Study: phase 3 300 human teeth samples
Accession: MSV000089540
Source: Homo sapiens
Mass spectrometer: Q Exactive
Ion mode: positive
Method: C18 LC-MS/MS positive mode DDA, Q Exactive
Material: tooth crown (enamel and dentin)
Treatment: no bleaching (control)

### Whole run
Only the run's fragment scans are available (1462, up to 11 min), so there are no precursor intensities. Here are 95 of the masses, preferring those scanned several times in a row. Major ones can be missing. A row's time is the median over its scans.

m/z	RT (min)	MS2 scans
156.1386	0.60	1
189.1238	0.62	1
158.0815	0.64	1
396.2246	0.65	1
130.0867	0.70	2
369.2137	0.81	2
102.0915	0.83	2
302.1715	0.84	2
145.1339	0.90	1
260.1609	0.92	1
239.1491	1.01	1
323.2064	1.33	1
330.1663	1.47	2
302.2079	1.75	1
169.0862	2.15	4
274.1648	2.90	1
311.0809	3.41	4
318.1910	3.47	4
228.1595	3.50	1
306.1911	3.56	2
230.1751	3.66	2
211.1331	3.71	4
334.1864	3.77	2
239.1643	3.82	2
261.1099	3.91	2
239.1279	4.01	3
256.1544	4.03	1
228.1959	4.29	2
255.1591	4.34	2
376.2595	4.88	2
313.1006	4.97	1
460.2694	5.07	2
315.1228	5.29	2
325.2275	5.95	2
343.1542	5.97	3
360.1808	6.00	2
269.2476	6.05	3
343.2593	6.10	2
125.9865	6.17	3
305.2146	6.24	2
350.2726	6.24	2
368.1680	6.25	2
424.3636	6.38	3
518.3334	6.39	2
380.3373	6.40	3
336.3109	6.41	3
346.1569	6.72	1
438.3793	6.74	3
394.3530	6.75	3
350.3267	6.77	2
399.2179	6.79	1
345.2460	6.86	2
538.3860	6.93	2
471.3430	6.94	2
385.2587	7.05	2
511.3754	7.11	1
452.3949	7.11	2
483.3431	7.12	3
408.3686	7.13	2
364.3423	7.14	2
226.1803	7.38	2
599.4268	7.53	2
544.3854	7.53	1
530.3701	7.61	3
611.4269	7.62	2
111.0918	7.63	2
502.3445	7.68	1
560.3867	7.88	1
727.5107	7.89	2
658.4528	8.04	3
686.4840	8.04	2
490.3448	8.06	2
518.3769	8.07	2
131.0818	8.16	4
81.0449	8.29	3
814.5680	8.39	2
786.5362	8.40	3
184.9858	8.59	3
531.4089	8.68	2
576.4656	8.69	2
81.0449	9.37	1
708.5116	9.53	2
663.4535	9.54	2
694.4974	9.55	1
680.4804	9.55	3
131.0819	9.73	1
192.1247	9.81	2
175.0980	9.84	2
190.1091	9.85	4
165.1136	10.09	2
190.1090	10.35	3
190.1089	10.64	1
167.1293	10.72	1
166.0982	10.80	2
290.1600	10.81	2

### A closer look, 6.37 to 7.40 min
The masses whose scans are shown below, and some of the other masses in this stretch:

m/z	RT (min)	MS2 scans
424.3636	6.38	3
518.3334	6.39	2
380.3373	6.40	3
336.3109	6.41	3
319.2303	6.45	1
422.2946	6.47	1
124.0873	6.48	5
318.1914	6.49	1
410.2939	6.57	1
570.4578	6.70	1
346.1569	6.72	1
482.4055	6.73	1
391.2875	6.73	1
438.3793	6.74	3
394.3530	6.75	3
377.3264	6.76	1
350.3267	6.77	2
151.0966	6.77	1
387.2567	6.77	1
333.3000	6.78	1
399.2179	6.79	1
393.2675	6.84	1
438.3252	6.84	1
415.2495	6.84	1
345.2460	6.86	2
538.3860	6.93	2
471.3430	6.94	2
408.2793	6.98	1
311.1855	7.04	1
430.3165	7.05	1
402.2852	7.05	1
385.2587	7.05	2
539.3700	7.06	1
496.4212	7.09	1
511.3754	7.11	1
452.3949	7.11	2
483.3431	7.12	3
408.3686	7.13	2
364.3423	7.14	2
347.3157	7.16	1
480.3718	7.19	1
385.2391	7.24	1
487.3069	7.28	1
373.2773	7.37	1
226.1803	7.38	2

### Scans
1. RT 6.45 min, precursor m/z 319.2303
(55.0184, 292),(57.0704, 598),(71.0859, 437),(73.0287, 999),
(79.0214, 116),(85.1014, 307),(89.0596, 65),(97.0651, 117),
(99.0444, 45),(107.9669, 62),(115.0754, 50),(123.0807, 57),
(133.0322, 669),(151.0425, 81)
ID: Tentative composition C17H35O3S+. Confidence 0.69.
Peak assignments:
151.0425 C5H11O3S+
133.0322 C5H9O2S+
123.0807 C8H11O+
115.0754 C6H11O2+
99.0444 C5H7O2+
97.0651 C6H9O+
85.1014 C6H13+
79.0214 C2H7OS+
73.0287 C3H5O2+
71.0859 C5H11+
57.0704 C4H9+
55.0184 C3H3O+
Chance of each structure for C17H34O3S [M+H]+:
dodecyl 3-(2-hydroxyethylsulfanyl)propanoate, CCCCCCCCCCCCOC(=O)CCSCCO, p=23%
something else, p=77%

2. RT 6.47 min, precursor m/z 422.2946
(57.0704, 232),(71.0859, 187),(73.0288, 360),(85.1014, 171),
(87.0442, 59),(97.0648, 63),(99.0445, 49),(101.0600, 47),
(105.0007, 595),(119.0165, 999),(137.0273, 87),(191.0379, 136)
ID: Likely formula C21H40O5S ([M+NH4]+, ion C21H44NO5S+). Confidence 0.85.
Peak assignments:
191.0379 C7H11O4S+
137.0273 C4H9O3S+
119.0165 C4H7O2S+
105.0007 C3H5O2S+
101.0600 C5H9O2+
99.0445 C5H7O2+
97.0648 C6H9O+
87.0442 C4H7O2+
85.1014 C6H13+
73.0288 C3H5O2+
71.0859 C5H11+
57.0704 C4H9+

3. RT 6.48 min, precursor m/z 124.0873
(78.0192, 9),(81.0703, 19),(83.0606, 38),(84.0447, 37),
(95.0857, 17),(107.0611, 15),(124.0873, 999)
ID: The ion is C6H10N3+.

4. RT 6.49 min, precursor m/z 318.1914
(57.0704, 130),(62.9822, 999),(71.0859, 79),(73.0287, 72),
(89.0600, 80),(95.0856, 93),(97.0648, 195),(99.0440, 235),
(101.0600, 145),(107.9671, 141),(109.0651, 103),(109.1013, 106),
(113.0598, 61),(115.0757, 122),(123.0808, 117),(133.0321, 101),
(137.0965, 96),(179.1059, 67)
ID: Tentative composition C15H28NO6+. Another ion of the same compound would help confirm this. Some main peaks are unassigned, so the spectrum may be mixed.

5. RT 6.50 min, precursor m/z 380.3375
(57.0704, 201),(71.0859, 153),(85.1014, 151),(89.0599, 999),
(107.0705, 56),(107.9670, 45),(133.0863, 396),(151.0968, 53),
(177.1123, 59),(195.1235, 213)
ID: Likely 3,6,9,12-Tetraoxatetracosan-1-ol, CCCCCCCCCCCCOCCOCCOCCOCCO or a close isomer (C20H42O5, [M+NH4]+). Confidence 0.80.
Peak assignments:
195.1235 C8H19O5+
151.0968 C6H15O4+
107.0705 C4H11O3+
85.1014 C6H13+
71.0859 C5H11+
57.0704 C4H9+

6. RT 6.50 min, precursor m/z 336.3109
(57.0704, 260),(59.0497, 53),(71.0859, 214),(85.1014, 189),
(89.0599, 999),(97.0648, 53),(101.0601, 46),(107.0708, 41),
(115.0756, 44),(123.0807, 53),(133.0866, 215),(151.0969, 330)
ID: Likely Triethylene Glycol Monododecyl Ether, CCCCCCCCCCCCOCCOCCOCCO or a close isomer (C18H38O4, [M+NH4]+). Confidence 0.77. Class: Organooxygen compounds.
Peak assignments:
151.0969 C6H15O4+
123.0807 C8H11O+
115.0756 C6H11O2+
107.0708 C4H11O3+
101.0601 C5H9O2+
97.0648 C6H9O+
85.1014 C6H13+
71.0859 C5H11+
59.0497 C3H7O+
57.0704 C4H9+

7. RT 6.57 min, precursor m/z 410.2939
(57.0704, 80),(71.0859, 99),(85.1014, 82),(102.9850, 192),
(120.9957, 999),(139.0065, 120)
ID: Tentative composition C20H44NO5S+. Confidence 0.68.
Peak assignments:
139.0065 C3H7O4S+
120.9957 C3H5O3S+
102.9850 C3H3O2S+
85.1014 C6H13+
71.0859 C5H11+
57.0704 C4H9+

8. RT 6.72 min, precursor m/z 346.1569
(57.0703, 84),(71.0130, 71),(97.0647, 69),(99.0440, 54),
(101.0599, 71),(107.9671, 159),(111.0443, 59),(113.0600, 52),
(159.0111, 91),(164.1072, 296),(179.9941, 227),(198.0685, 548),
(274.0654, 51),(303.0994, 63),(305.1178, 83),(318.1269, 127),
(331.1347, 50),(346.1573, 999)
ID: Likely formula C20H24ClNO2 ([M+H]+, ion C20H25ClNO2+). A better scan would help confirm this. Confidence 0.76.
Peak assignments:
346.1573 C20H25ClNO2+ (precursor)
318.1269 C18H21ClNO2+ loss of C2H4
305.1178 C17H20ClNO2+•
198.0685 C10H13ClNO+
164.1072 C10H14NO+
113.0600 C6H9O2+
111.0443 C6H7O2+
101.0599 C5H9O2+
99.0440 C5H7O2+
97.0647 C6H9O+
71.0130 C3H3O2+
57.0703 C4H9+

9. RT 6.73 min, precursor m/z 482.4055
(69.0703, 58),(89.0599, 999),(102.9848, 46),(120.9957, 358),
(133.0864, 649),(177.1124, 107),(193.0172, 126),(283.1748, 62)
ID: Likely formula C25H52O7 ([M+NH4]+, ion C25H56NO7+). Confidence 0.87.
Peak assignments:
283.1748 C12H27O7+
69.0703 C5H9+
Chance of each structure for C25H52O7 [M+NH4]+:
CCCCCCCCCCCCCOCCOCCOCCOCCOCCOCCO, p=9%
CCCCCCCCCCCC(C)OCCOCCOCCOCCOCCOCCO (in silico), p=9%
CCCCCCC(CCCCCC)OCCOCCOCCOCCOCCOCCO (in silico), p=3%
something else, p=79%

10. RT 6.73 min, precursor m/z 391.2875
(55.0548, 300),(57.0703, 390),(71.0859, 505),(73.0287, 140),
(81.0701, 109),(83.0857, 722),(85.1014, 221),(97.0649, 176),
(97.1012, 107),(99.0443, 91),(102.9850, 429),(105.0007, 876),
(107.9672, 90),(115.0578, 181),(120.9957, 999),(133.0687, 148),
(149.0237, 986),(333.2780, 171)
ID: By mass alone: 99.0443 C5H7O2+, 97.1012 C7H13+, 97.0649 C6H9O+, 85.1014 C6H13+, 83.0857 C6H11+, 81.0701 C6H9+, 73.0287 C3H5O2+, 71.0859 C5H11+, 57.0703 C4H9+, 55.0548 C4H7+. Formula candidates: C21H43O4S+, score 0.29.

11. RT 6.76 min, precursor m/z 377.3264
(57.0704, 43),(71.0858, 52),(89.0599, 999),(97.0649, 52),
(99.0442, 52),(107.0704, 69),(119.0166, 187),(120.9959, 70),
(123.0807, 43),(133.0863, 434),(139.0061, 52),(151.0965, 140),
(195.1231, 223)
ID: Tentatively 2-[2-[2-(2-tridecoxyethoxy)ethoxy]ethoxy]ethanol, CCCCCCCCCCCCCOCCOCCOCCOCCO or a related isomer (C21H44O5, [M+H]+). Confidence 0.51.
Peak assignments:
195.1231 C8H19O5+
151.0965 C6H15O4+
123.0807 C8H11O+
107.0704 C4H11O3+
99.0442 C5H7O2+
97.0649 C6H9O+
71.0858 C5H11+
57.0704 C4H9+
Chance of each structure for C21H44O5 [M+H]+:
2-[2-[2-(2-tridecoxyethoxy)ethoxy]ethoxy]ethanol, CCCCCCCCCCCCCOCCOCCOCCOCCO, p=42%
something else, p=58%

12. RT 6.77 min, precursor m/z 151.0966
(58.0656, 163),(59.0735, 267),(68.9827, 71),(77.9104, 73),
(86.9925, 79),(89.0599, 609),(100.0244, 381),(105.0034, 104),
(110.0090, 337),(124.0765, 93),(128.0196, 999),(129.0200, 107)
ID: The ion is C6H15O4+. Some main peaks are unassigned, so the spectrum may be mixed.

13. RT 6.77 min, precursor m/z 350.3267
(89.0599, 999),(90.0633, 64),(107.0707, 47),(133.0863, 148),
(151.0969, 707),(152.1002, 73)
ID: Tentatively 2-[2-(2-tridecoxyethoxy)ethoxy]ethanol, CCCCCCCCCCCCCOCCOCCOCCO or a related isomer (C19H40O4, [M+NH4]+). Confidence 0.50.
Peak assignments:
151.0969 C6H15O4+
107.0707 C4H11O3+

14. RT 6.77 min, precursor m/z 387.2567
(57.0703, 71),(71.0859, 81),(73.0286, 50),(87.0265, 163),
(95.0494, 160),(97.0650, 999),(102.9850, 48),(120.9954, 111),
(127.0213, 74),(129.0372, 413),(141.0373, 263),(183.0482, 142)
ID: By mass alone: 97.0650 C6H9O+, 95.0494 C6H7O+, 73.0286 C3H5O2+, 71.0859 C5H11+, 57.0703 C4H9+. Formula candidates: C21H39O4S+, score 0.49.

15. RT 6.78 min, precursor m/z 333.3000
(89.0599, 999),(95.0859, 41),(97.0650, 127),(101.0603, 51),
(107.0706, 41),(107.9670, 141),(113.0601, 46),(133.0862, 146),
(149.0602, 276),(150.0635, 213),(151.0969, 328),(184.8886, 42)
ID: Elutes with scan 13, and together they fit one molecule, C19H40O4, as [M+NH4]+ there and [M+H]+ here. Tentatively 2-[2-(2-tridecoxyethoxy)ethoxy]ethanol, CCCCCCCCCCCCCOCCOCCOCCO or a related isomer (C19H40O4, [M+H]+). Confidence 0.67. Class: Organooxygen compounds.
Peak assignments:
151.0969 C6H15O4+
113.0601 C6H9O2+
107.0706 C4H11O3+
101.0603 C5H9O2+
97.0650 C6H9O+
95.0859 C7H11+

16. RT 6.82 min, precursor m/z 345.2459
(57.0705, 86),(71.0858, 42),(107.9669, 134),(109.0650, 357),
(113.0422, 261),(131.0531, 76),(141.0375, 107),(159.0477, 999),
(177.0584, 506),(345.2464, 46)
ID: Formula candidates: C19H37O3S+, score 0.51. If C19H37O3S+: peaks explained: 177.0584 C7H13O3S+, 159.0477 C7H11O2S+, 141.0375 C7H9OS+, 131.0531 C6H11OS+, 113.0422 C6H9S+, 109.0650 C7H9O+, 71.0858 C5H11+, 57.0705 C4H9+.

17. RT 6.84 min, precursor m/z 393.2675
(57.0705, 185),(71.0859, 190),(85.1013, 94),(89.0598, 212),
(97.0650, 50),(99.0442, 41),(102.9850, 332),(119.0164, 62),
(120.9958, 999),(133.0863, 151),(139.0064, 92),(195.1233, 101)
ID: Tentative composition C20H41O5S+. Confidence 0.53.
Peak assignments:
195.1233 C8H19O5+
139.0064 C3H7O4S+
120.9958 C3H5O3S+
119.0164 C4H7O2S+
102.9850 C3H3O2S+
99.0442 C5H7O2+
97.0650 C6H9O+
85.1013 C6H13+
71.0859 C5H11+
57.0705 C4H9+

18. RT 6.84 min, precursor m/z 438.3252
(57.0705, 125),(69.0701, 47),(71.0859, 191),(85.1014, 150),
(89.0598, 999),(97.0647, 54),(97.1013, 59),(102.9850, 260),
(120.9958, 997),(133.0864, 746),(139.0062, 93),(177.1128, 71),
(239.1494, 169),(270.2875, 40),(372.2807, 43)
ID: By mass alone: 133.0864 C6H13O3+, 97.1013 C7H13+, 97.0647 C6H9O+, 89.0598 C4H9O2+, 85.1014 C6H13+, 71.0859 C5H11+, 57.0705 C4H9+. Commonly read as 133.0864 (polyethylene glycol unit), 89.0598 (polyethylene glycol unit), though other structures fit. Formula candidates: C22H48NO5S+, score 0.38.

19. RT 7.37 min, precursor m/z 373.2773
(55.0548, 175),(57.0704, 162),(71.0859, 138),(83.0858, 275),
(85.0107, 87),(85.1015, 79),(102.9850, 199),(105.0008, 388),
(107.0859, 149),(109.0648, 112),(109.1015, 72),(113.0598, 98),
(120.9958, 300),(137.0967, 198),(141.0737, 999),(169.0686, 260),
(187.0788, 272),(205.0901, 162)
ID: Likely formula C21H40O3S ([M+H]+, ion C21H41O3S+). Confidence 0.91.
Peak assignments:
205.0901 C9H17O3S+
187.0788 C9H15O2S+
169.0686 C9H13OS+
141.0737 C8H13S+
137.0967 C9H13O+
120.9958 C3H5O3S+
113.0598 C6H9O2+
109.1015 C8H13+
109.0648 C7H9O+
107.0859 C8H11+
105.0008 C3H5O2S+
102.9850 C3H3O2S+
85.1015 C6H13+
85.0107 C4H5S+
83.0858 C6H11+
71.0859 C5H11+
57.0704 C4H9+
55.0548 C4H7+

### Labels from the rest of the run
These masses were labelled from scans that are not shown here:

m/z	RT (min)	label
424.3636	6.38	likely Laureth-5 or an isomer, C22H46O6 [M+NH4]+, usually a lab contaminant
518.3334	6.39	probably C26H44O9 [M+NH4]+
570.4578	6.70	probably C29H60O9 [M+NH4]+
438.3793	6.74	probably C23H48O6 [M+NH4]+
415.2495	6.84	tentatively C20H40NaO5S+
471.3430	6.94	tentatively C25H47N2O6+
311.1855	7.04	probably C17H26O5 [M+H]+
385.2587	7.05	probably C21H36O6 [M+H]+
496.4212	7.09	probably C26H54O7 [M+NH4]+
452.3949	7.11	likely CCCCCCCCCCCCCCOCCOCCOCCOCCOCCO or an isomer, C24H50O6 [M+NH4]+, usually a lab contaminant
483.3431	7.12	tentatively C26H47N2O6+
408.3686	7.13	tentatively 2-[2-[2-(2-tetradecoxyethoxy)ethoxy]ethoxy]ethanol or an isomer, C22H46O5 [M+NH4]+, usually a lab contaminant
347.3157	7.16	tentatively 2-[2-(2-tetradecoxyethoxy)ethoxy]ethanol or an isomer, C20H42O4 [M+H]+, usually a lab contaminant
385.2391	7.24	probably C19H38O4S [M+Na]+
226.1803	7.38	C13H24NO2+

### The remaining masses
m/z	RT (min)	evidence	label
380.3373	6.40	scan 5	likely 3,6,9,12-Tetraoxatetracosan-1-ol or an isomer, C20H42O5 [M+NH4]+, usually a lab contaminant
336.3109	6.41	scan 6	likely Triethylene Glycol Monododecyl Ether or an isomer, C18H38O4 [M+NH4]+, usually a lab contaminant
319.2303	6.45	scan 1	tentatively C17H35O3S+
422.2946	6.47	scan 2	probably C21H40O5S [M+NH4]+
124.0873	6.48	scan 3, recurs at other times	probably C6H10N3+ (perhaps background, or a peak's tail)
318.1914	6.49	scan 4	tentatively C15H28NO6+ (the spectrum may be mixed)
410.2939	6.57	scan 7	tentatively C20H44NO5S+
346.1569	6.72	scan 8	probably C20H24ClNO2 [M+H]+
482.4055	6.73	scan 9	probably C25H52O7 [M+NH4]+
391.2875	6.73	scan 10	no label
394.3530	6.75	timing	probably [M+NH4]+ of the molecule that gives 377.3264 (C21H44O5), usually a lab contaminant
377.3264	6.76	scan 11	tentatively 2-[2-[2-(2-tridecoxyethoxy)ethoxy]ethoxy]ethanol or an isomer, C21H44O5 [M+H]+, usually a lab contaminant
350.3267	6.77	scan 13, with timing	probably [M+NH4]+ of the molecule that gives 333.3000 (tentatively 2-[2-(2-tridecoxyethoxy)ethoxy]ethanol or an isomer), usually a lab contaminant
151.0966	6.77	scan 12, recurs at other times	probably C6H15O4+ (the spectrum may be mixed) (perhaps background, or a peak's tail)
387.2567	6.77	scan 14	no label
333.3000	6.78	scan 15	tentatively 2-[2-(2-tridecoxyethoxy)ethoxy]ethanol or an isomer, C19H40O4 [M+H]+, usually a lab contaminant
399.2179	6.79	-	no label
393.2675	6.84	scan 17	tentatively C20H41O5S+
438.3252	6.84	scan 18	no label
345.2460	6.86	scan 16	no label
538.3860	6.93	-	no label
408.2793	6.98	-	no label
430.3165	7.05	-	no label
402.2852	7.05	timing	probably [M+NH4]+ of the molecule that gives 385.2587 (C21H36O6)
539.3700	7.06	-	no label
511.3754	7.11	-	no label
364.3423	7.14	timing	probably [M+NH4]+ of the molecule that gives 347.3157 (tentatively 2-[2-(2-tetradecoxyethoxy)ethoxy]ethanol or an isomer), usually a lab contaminant
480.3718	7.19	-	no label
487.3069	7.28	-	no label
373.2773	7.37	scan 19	probably C21H40O3S [M+H]+

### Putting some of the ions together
- At 6.76 min, 2 masses probably come from one molecule, tentatively 2-[2-[2-(2-tridecoxyethoxy)ethoxy]ethoxy]ethanol or an isomer (C21H44O5), usually a lab contaminant: 377.3264 [M+H]+ and 394.3530 [M+NH4]+.
- At 6.78 min, 2 masses probably come from one molecule, tentatively 2-[2-(2-tridecoxyethoxy)ethoxy]ethanol or an isomer (C19H40O4), usually a lab contaminant: 333.3000 [M+H]+ and 350.3267 [M+NH4]+.
- At 7.05 min, 2 masses probably come from one molecule, C21H36O6: 385.2587 [M+H]+ and 402.2852 [M+NH4]+.
- At 7.16 min, 2 masses probably come from one molecule, tentatively 2-[2-(2-tetradecoxyethoxy)ethoxy]ethanol or an isomer (C20H42O4), usually a lab contaminant: 347.3157 [M+H]+ and 364.3423 [M+NH4]+.